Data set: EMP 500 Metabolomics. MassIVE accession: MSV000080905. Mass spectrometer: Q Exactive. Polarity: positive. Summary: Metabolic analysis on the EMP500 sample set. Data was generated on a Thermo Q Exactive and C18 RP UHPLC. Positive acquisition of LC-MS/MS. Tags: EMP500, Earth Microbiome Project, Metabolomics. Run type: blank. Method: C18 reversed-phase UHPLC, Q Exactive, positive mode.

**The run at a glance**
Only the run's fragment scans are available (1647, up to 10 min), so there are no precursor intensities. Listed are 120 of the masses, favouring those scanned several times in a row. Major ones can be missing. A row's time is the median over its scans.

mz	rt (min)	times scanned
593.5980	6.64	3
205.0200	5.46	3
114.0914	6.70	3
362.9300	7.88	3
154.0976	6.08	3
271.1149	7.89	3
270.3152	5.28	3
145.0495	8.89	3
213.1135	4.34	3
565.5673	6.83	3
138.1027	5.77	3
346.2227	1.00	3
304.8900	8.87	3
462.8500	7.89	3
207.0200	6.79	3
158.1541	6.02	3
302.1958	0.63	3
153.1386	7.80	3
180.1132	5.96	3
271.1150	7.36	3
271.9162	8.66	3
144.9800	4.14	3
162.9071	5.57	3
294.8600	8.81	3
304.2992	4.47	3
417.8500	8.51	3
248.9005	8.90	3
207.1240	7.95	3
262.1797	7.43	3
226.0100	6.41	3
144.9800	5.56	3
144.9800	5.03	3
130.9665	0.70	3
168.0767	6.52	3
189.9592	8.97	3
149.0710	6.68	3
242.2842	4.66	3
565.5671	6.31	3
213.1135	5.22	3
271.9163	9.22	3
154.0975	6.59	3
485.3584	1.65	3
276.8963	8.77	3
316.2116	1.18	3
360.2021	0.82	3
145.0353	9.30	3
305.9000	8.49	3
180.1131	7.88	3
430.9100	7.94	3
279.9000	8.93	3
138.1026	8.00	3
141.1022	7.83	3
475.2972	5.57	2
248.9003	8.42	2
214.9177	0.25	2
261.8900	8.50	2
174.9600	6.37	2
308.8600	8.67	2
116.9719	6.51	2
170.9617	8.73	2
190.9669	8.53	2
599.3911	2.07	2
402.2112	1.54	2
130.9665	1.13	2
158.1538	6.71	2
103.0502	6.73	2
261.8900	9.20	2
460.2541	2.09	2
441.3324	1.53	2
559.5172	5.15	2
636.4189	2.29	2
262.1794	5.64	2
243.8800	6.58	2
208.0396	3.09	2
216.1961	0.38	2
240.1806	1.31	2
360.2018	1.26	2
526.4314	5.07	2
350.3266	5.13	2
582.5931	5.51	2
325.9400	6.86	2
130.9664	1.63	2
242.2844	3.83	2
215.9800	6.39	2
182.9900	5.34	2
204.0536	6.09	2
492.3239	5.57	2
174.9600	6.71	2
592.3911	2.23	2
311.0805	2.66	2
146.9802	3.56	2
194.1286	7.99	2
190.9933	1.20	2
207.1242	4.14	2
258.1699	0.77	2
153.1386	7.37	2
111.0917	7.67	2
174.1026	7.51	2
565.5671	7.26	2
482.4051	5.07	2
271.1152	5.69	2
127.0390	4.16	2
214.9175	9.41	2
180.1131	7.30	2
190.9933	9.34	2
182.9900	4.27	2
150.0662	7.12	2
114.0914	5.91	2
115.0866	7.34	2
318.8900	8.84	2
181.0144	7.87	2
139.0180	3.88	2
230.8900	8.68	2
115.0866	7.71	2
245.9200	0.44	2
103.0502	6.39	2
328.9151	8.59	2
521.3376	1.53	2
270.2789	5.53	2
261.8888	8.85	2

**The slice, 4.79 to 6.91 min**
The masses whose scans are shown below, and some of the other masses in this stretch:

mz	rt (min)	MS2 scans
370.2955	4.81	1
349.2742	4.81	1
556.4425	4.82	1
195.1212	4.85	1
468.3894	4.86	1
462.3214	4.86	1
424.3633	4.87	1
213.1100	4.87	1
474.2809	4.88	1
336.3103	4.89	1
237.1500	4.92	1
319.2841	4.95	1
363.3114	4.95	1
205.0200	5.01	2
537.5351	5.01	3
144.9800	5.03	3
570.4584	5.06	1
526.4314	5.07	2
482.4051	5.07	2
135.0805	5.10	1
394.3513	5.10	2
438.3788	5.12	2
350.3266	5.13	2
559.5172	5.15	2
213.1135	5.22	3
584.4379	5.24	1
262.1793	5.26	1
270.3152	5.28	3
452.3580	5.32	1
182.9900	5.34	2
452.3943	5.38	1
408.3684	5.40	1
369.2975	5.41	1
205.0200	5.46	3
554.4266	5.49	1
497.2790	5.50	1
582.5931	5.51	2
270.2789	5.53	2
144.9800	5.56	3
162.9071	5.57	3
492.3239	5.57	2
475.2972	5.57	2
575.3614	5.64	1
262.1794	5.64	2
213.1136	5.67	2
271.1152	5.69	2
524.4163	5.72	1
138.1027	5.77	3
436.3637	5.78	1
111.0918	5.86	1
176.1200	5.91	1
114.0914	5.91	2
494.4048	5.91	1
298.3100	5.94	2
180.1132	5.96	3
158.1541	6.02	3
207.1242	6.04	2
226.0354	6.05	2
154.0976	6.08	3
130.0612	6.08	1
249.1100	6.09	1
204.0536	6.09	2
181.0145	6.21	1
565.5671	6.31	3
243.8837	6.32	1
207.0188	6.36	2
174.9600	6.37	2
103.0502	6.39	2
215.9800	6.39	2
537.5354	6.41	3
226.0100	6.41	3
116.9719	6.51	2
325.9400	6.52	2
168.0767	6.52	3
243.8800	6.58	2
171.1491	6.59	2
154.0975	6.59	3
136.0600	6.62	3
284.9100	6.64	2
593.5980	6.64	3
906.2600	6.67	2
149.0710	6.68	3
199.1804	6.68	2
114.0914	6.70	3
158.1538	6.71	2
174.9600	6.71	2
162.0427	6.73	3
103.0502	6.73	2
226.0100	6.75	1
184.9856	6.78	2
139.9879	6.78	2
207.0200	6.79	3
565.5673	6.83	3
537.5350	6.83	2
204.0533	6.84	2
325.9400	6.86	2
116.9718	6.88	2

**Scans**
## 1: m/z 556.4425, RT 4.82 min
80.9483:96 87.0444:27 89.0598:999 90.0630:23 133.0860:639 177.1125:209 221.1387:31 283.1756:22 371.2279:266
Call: Likely Octaethylene glycol monododecyl ether, CCCCCCCCCCCCOCCOCCOCCOCCOCCOCCOCCOCCO or a close isomer (C28H58O9, [M+NH4]+). Likely class: Organooxygen compounds.
Peaks:
89.0598 C4H9O2+
133.0860 C6H13O3+
177.1125 C8H17O4+
371.2279 C16H35O9+

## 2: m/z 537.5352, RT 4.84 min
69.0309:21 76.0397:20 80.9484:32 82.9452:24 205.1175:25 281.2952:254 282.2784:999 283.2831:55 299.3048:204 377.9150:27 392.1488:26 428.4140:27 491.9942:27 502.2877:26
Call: Tentatively N-[2-(hexadecanoylamino)ethyl]hexadecanamide, CCCCCCCCCCCCCCCC(=O)NCCNC(=O)CCCCCCCCCCCCCCC or a related isomer (C34H68N2O2, [M+H]+).
Peaks:
281.2952 C18H37N2+
282.2784 C18H36NO+
299.3048 C18H39N2O+

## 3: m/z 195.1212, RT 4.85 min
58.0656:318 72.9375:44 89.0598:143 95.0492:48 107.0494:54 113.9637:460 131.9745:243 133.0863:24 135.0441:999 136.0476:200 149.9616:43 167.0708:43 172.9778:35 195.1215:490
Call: Tentatively (4-carboxyphenyl)methyl-trimethylazanium, C[N+](C)(C)Cc1ccc(C(=O)O)cc1 (C11H16NO2, [M]+). The selected precursor is its M+1 isotope peak.

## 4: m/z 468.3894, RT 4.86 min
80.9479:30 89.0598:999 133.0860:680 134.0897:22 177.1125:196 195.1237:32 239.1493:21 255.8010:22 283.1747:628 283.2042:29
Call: Ion C24H54NO7+, likely [M+NH4]+ of C24H50O7; structure open. Likely class: Organooxygen compounds.
Peaks:
283.1747 C12H27O7+
Possible structures for C24H50O7 [M+NH4]+ (probability):
38% Hexaethylene glycol monododecyl ether, CCCCCCCCCCCCOCCOCCOCCOCCOCCOCCO
5% CCCCCCCCCCC(C)OCCOCCOCCOCCOCCOCCO (in silico)
57% other

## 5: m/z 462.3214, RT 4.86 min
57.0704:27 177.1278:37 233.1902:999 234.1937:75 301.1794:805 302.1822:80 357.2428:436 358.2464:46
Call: Tentative composition C27H44NO5+.
Peaks:
233.1902 C16H25O+
301.1794 C19H25O3+
357.2428 C23H33O3+

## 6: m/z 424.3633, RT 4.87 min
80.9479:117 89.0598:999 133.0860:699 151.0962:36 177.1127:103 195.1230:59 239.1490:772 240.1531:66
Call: Likely Laureth-5, CCCCCCCCCCCCOCCOCCOCCOCCOCCO or a close isomer (C22H46O6, [M+NH4]+).
Peaks:
195.1230 C8H19O5+
239.1490 C10H23O6+
Possible structures for C22H46O6 [M+NH4]+ (probability):
49% Laureth-5, CCCCCCCCCCCCOCCOCCOCCOCCOCCO
17% CCCCCCCCCCC(C)OCCOCCOCCOCCOCCO
9% CCCCCCCCCC(CC)OCCOCCOCCOCCOCCO
4% CCCCCCCC(CCCC)OCCOCCOCCOCCOCCO
21% other

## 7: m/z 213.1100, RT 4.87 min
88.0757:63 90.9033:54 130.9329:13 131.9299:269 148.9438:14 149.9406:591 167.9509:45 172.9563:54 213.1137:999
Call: Reads as inorganic or metal-containing ion.

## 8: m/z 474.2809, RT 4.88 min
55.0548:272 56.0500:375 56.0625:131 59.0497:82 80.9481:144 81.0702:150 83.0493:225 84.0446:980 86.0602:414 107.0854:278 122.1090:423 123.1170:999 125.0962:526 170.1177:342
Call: Ion C22H40N3O8+, likely [M+NH4]+ of C22H36N2O8; structure open. This ion alone may not settle the call.
Peaks:
55.0548 C4H7+
56.0500 C3H6N+
59.0497 C3H7O+
81.0702 C6H9+
83.0493 C5H7O+
84.0446 C4H6NO+
86.0602 C4H8NO+
107.0854 C8H11+
123.1170 C9H15+
125.0962 C8H13O+
170.1177 C9H16NO2+

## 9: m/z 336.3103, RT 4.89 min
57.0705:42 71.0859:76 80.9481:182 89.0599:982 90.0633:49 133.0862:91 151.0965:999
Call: Likely Triethylene Glycol Monododecyl Ether, CCCCCCCCCCCCOCCOCCOCCO or a close isomer (C18H38O4, [M+NH4]+).
Peaks:
57.0705 C4H9+
71.0859 C5H11+
151.0965 C6H15O4+

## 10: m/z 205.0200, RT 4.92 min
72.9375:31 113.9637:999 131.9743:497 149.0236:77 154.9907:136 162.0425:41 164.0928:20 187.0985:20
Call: Reads as inorganic or metal-containing ion.

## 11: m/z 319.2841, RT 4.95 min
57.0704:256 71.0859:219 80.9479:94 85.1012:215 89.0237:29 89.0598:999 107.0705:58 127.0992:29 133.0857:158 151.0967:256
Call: Comes out with scan 9, and the two masses fit one molecule, C18H38O4, as [M+NH4]+ there and [M+H]+ here. Putatively Triethylene Glycol Monododecyl Ether (C18H38O4, [M+H]+): CCCCCCCCCCCCOCCOCCOCCO Chain isomers are possible.
Peaks:
57.0704 C4H9+
71.0859 C5H11+
85.1012 C6H13+
107.0705 C4H11O3+
151.0967 C6H15O4+

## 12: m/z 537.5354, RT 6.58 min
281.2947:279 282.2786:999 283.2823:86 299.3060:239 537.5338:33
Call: Tentatively N-[2-(hexadecanoylamino)ethyl]hexadecanamide, CCCCCCCCCCCCCCCC(=O)NCCNC(=O)CCCCCCCCCCCCCCC or a related isomer (C34H68N2O2, [M+H]+). Likely class: Fatty Acyls.
Peaks:
281.2947 C18H37N2+
282.2786 C18H36NO+
299.3060 C18H39N2O+
537.5338 C34H69N2O2+ (precursor)

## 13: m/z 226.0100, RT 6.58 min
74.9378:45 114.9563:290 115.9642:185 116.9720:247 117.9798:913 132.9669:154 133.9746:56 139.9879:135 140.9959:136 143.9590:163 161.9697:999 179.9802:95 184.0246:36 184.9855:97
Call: Reads as inorganic or metal-containing ion.

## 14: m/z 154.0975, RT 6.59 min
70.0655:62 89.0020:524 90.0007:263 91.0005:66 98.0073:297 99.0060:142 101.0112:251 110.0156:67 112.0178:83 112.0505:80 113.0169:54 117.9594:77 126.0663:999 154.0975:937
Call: Ion C7H12N3O+, likely [M+H]+ of C7H11N3O; structure open.

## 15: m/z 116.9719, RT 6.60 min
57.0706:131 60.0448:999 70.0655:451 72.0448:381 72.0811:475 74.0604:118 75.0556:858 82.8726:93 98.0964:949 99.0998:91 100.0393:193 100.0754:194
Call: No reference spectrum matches. Formula: undetermined.

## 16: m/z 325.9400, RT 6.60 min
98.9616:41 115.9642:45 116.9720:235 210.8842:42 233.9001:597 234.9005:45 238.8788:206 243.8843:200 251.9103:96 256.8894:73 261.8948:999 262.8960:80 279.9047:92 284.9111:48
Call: Reads as inorganic or metal-containing ion.

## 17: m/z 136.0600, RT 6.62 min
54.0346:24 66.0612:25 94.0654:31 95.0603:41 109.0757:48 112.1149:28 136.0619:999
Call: Tentative composition C4H10NO4+. A better scan would help confirm this.

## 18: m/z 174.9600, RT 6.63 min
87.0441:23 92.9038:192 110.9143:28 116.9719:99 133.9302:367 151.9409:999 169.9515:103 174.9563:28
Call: Reads as inorganic or metal-containing ion.

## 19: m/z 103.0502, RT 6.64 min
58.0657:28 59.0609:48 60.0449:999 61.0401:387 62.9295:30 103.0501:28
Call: Likely Acetylurea, CC(=O)NC(N)=O (C3H6N2O2, [M+H]+).
Peaks:
59.0609 C2H7N2+
60.0449 C2H6NO+
103.0501 C3H7N2O2+ (precursor)
Possible structures for C3H6N2O2 [M+H]+ (probability):
80% Acetylurea, CC(=O)NC(N)=O
20% other

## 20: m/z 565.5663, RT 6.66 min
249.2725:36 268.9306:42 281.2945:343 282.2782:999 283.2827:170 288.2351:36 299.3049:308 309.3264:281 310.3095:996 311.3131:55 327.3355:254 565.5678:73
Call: Likely N-[2-(hexadecanoylamino)ethyl]octadecanamide, CCCCCCCCCCCCCCCCCC(=O)NCCNC(=O)CCCCCCCCCCCCCCC or a close isomer (C36H72N2O2, [M+H]+).
Peaks:
281.2945 C18H37N2+
282.2782 C18H36NO+
299.3049 C18H39N2O+
309.3264 C20H41N2+
310.3095 C20H40NO+
327.3355 C20H43N2O+
565.5678 C36H73N2O2+ (precursor)

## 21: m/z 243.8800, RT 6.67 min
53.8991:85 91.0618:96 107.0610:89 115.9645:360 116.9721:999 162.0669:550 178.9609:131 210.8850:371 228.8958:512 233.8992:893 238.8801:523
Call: Reads as inorganic or metal-containing ion.

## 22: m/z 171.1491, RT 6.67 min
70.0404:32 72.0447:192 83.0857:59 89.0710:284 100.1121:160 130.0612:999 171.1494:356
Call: Ion C9H19N2O+, likely [M+H]+ of C9H18N2O; structure open. Some main peaks are unassigned, so the spectrum may be mixed.

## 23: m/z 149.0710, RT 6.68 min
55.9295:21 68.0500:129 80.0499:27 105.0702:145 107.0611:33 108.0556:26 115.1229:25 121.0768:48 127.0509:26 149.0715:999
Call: Ion C8H9N2O+, likely [M+H]+ of C8H8N2O; structure open.

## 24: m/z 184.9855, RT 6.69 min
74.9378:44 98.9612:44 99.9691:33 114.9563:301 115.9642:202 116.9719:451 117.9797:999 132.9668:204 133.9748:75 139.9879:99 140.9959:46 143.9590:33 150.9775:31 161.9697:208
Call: Reads as inorganic or metal-containing ion.

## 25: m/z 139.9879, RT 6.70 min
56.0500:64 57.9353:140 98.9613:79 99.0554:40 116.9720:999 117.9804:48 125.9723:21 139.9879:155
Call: Reads as inorganic or metal-containing ion.

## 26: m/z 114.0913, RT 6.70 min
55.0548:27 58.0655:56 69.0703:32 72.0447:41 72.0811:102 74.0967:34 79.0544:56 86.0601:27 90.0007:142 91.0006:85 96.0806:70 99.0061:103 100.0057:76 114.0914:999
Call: Ion C6H12NO+, likely [M+H]+ of C6H11NO; structure open.
Peaks:
55.0548 C4H7+
58.0655 C3H8N+
69.0703 C5H9+
72.0447 C3H6NO+
72.0811 C4H10N+
79.0544 C6H7+
86.0601 C4H8NO+
96.0806 C6H10N+
114.0914 C6H12NO+ (precursor)
Possible structures for C6H11NO [M+H]+ (probability):
10% Caprolactam, OC1=NCCCCC1
7% 3-iminohexan-2-one, CCCC(=N)C(C)=O
83% other

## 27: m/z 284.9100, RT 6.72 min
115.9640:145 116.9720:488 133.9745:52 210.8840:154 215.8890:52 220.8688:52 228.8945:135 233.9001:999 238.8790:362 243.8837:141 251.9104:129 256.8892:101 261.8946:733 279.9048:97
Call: Reads as inorganic or metal-containing ion.

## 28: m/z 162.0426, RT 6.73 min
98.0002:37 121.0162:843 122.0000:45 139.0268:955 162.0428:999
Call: Probably not a sample metabolite as such: calcium adduct ion, CaC2H10N4O2+.

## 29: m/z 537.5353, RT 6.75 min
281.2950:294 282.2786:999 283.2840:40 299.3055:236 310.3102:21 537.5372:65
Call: Tentatively N-[2-(hexadecanoylamino)ethyl]hexadecanamide, CCCCCCCCCCCCCCCC(=O)NCCNC(=O)CCCCCCCCCCCCCCC or a related isomer (C34H68N2O2, [M+H]+). Likely class: Fatty Acyls.
Peaks:
281.2950 C18H37N2+
282.2786 C18H36NO+
299.3055 C18H39N2O+
537.5372 C34H69N2O2+ (precursor)

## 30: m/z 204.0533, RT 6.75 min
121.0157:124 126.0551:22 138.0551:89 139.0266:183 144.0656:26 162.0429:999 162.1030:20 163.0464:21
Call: Ion C8H11KN3O+, likely [M+K]+ of C8H11N3O; structure open. This ion alone may not settle the call.
Peaks:
121.0157 C4H6KN2+
139.0266 C4H8KN2O+
162.0429 C6H9KN3+

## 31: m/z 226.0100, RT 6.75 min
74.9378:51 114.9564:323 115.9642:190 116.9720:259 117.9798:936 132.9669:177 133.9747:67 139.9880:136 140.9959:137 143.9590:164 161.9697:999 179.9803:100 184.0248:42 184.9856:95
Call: Reads as inorganic or metal-containing ion.

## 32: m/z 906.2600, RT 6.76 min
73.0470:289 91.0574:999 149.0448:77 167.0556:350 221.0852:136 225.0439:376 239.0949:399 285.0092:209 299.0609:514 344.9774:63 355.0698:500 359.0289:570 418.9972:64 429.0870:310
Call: Reads as siloxane background ion.

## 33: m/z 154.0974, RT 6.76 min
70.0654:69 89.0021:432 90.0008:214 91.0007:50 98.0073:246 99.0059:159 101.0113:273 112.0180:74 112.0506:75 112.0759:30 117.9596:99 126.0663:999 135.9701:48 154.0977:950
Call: Ion C7H12N3O+, likely [M+H]+ of C7H11N3O; structure open.

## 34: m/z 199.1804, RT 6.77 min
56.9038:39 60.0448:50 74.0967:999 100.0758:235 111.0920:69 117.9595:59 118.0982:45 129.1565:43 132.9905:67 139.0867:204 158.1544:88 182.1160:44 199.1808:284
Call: Ion C11H23N2O+, likely [M+H]+ of C11H22N2O; structure open.
Peaks:
60.0448 C2H6NO+
74.0967 C4H12N+
100.0758 C5H10NO+
111.0920 C6H11N2+
158.1544 C9H20NO+
199.1808 C11H23N2O+ (precursor)
Possible structures for C11H22N2O [M+H]+ (probability):
36% 3-cyclohexyl-1,1-diethylurea, CCN(CC)C(=O)NC1CCCCC1
64% other

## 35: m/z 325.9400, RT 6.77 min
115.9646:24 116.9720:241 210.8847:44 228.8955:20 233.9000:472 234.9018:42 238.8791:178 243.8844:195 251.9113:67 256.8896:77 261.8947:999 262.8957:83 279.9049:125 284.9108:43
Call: Reads as inorganic or metal-containing ion.

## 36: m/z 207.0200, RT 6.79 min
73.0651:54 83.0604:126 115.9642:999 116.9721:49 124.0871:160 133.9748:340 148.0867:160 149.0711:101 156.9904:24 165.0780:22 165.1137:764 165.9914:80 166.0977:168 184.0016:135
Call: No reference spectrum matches. Formula: undetermined.

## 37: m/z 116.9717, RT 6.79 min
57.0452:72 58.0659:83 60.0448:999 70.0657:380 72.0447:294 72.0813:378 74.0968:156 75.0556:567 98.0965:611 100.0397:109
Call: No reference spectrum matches. Formula: undetermined.

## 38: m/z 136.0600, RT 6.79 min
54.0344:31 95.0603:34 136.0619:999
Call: Tentative composition C4H10NO4+. A better scan would help confirm this.

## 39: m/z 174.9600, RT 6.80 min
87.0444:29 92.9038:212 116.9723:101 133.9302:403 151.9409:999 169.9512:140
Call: Reads as inorganic or metal-containing ion.

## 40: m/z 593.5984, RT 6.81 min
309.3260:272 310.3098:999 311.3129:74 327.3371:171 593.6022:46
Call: Likely CCCCCCCCCCCCCCCCCC(=O)NCCNC(=O)CCCCCCCCCCCCCCCCC or a close isomer (C38H76N2O2, [M+H]+).
Peaks:
309.3260 C20H41N2+
310.3098 C20H40NO+
327.3371 C20H43N2O+
593.6022 C38H77N2O2+ (precursor)

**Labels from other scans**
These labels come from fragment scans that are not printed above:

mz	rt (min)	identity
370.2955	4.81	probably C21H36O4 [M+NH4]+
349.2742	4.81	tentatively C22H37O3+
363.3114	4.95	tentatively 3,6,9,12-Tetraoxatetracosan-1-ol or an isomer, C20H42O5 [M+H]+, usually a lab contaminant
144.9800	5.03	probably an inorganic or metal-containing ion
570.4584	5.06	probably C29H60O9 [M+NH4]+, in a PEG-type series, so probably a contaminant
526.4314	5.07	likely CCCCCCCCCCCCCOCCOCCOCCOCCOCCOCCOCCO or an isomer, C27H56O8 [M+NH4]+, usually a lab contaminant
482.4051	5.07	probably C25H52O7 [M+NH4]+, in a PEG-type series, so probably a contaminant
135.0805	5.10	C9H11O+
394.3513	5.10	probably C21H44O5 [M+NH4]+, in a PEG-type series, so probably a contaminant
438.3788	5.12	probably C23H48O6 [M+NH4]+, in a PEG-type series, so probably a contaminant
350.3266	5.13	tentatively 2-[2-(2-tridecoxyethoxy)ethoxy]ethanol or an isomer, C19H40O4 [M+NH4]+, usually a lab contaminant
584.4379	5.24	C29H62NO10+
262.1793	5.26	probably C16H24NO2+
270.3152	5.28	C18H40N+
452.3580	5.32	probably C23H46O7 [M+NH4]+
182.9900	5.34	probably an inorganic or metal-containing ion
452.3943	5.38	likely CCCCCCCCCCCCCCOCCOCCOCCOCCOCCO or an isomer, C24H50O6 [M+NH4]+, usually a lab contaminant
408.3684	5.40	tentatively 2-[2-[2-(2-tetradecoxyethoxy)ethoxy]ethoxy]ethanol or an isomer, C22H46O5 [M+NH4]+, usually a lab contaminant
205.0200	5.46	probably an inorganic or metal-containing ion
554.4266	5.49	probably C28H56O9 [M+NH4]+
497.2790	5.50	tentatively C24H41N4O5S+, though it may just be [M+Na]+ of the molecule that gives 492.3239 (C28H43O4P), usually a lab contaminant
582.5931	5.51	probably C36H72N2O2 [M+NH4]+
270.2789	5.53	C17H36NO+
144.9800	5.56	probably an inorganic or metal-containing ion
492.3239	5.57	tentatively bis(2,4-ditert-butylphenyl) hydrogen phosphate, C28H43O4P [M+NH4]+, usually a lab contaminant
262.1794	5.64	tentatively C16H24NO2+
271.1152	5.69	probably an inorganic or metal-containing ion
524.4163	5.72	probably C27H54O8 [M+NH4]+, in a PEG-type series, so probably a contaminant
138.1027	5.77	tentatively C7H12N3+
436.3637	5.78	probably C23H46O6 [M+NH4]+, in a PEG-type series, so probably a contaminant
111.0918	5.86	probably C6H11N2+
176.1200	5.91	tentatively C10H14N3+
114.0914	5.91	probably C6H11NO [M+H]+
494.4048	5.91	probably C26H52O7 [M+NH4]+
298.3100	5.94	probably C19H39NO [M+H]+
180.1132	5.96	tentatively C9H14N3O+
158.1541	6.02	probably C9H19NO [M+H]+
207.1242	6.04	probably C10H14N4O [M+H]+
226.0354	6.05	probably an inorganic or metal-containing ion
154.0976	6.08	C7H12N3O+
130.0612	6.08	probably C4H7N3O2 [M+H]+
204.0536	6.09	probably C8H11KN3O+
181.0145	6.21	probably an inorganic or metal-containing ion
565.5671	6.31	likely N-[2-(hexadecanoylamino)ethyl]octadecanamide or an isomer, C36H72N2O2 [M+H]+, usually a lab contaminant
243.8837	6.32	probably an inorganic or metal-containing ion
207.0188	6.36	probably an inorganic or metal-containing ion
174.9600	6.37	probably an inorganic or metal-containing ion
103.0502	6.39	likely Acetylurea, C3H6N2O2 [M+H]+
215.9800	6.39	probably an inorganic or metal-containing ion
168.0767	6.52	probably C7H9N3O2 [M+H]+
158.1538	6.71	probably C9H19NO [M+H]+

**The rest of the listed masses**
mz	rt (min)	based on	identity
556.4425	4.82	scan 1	likely Octaethylene glycol monododecyl ether or an isomer, C28H58O9 [M+NH4]+, usually a lab contaminant
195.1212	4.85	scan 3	perhaps an isotope peak of C11H16NO2+
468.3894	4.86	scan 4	probably C24H50O7 [M+NH4]+, in a PEG-type series, so probably a contaminant
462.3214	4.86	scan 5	tentatively C27H44NO5+
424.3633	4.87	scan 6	likely Laureth-5 or an isomer, C22H46O6 [M+NH4]+, usually a lab contaminant
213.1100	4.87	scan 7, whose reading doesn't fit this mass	no label
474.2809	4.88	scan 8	probably C22H36N2O8 [M+NH4]+
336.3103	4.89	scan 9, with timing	probably [M+NH4]+ of the molecule that gives 319.2841 (putatively Triethylene Glycol Monododecyl Ether or an isomer), usually a lab contaminant
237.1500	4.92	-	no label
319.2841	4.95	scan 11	putatively Triethylene Glycol Monododecyl Ether or an isomer, C18H38O4 [M+H]+, usually a lab contaminant
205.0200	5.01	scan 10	probably an inorganic or metal-containing ion
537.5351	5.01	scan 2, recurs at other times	tentatively N-[2-(hexadecanoylamino)ethyl]hexadecanamide or an isomer, C34H68N2O2 [M+H]+, usually a lab contaminant (perhaps background, or a peak's tail)
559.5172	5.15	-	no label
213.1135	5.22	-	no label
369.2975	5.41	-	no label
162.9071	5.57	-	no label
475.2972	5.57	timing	probably [M+H]+ of the molecule that gives 492.3239 (C28H43O4P), usually a lab contaminant
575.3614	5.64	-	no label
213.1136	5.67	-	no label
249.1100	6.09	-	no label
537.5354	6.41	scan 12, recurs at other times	tentatively N-[2-(hexadecanoylamino)ethyl]hexadecanamide or an isomer, C34H68N2O2 [M+H]+, usually a lab contaminant (perhaps background, or a peak's tail)
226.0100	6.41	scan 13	probably an inorganic or metal-containing ion
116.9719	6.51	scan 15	no label
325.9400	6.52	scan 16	probably an inorganic or metal-containing ion
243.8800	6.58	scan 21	probably an inorganic or metal-containing ion
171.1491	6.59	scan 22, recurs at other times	probably C9H18N2O [M+H]+ (the spectrum may be mixed) (perhaps background, or a peak's tail)
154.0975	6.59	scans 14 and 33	probably C7H11N3O [M+H]+
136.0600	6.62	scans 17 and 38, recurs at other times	tentatively C4H10NO4+ (perhaps background, or a peak's tail)
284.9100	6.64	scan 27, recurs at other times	probably an inorganic or metal-containing ion (perhaps background, or a peak's tail)
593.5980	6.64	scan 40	likely CCCCCCCCCCCCCCCCCC(=O)NCCNC(=O)CCCCCCCCCCCCCCCCC or an isomer, C38H76N2O2 [M+H]+, usually a lab contaminant
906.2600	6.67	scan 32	probably a siloxane background ion
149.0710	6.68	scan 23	probably C8H8N2O [M+H]+
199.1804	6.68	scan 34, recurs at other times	probably C11H22N2O [M+H]+ (perhaps background, or a peak's tail)
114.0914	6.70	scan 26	probably C6H11NO [M+H]+
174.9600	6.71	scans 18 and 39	probably an inorganic or metal-containing ion
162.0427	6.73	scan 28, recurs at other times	probably a calcium adduct ion (perhaps background, or a peak's tail)
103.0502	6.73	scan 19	likely Acetylurea, C3H6N2O2 [M+H]+
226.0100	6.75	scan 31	probably an inorganic or metal-containing ion
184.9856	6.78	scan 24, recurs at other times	probably an inorganic or metal-containing ion (perhaps background, or a peak's tail)
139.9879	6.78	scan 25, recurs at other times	probably an inorganic or metal-containing ion (perhaps background, or a peak's tail)
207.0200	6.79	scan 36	no label
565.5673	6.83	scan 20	likely N-[2-(hexadecanoylamino)ethyl]octadecanamide or an isomer, C36H72N2O2 [M+H]+, usually a lab contaminant
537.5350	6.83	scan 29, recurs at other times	tentatively N-[2-(hexadecanoylamino)ethyl]hexadecanamide or an isomer, C34H68N2O2 [M+H]+, usually a lab contaminant (perhaps background, or a peak's tail)
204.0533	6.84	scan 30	probably C8H11N3O [M+K]+
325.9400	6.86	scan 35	probably an inorganic or metal-containing ion
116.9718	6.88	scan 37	no label

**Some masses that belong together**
- At 4.95 min, 2 masses probably come from one molecule, putatively Triethylene Glycol Monododecyl Ether or an isomer (C18H38O4), usually a lab contaminant: 319.2841 [M+H]+ and 336.3103 [M+NH4]+.
- At 5.57 min, 2 masses probably come from one molecule, tentatively bis(2,4-ditert-butylphenyl) hydrogen phosphate (C28H43O4P), usually a lab contaminant: 492.3239 [M+NH4]+ and 475.2972 [M+H]+.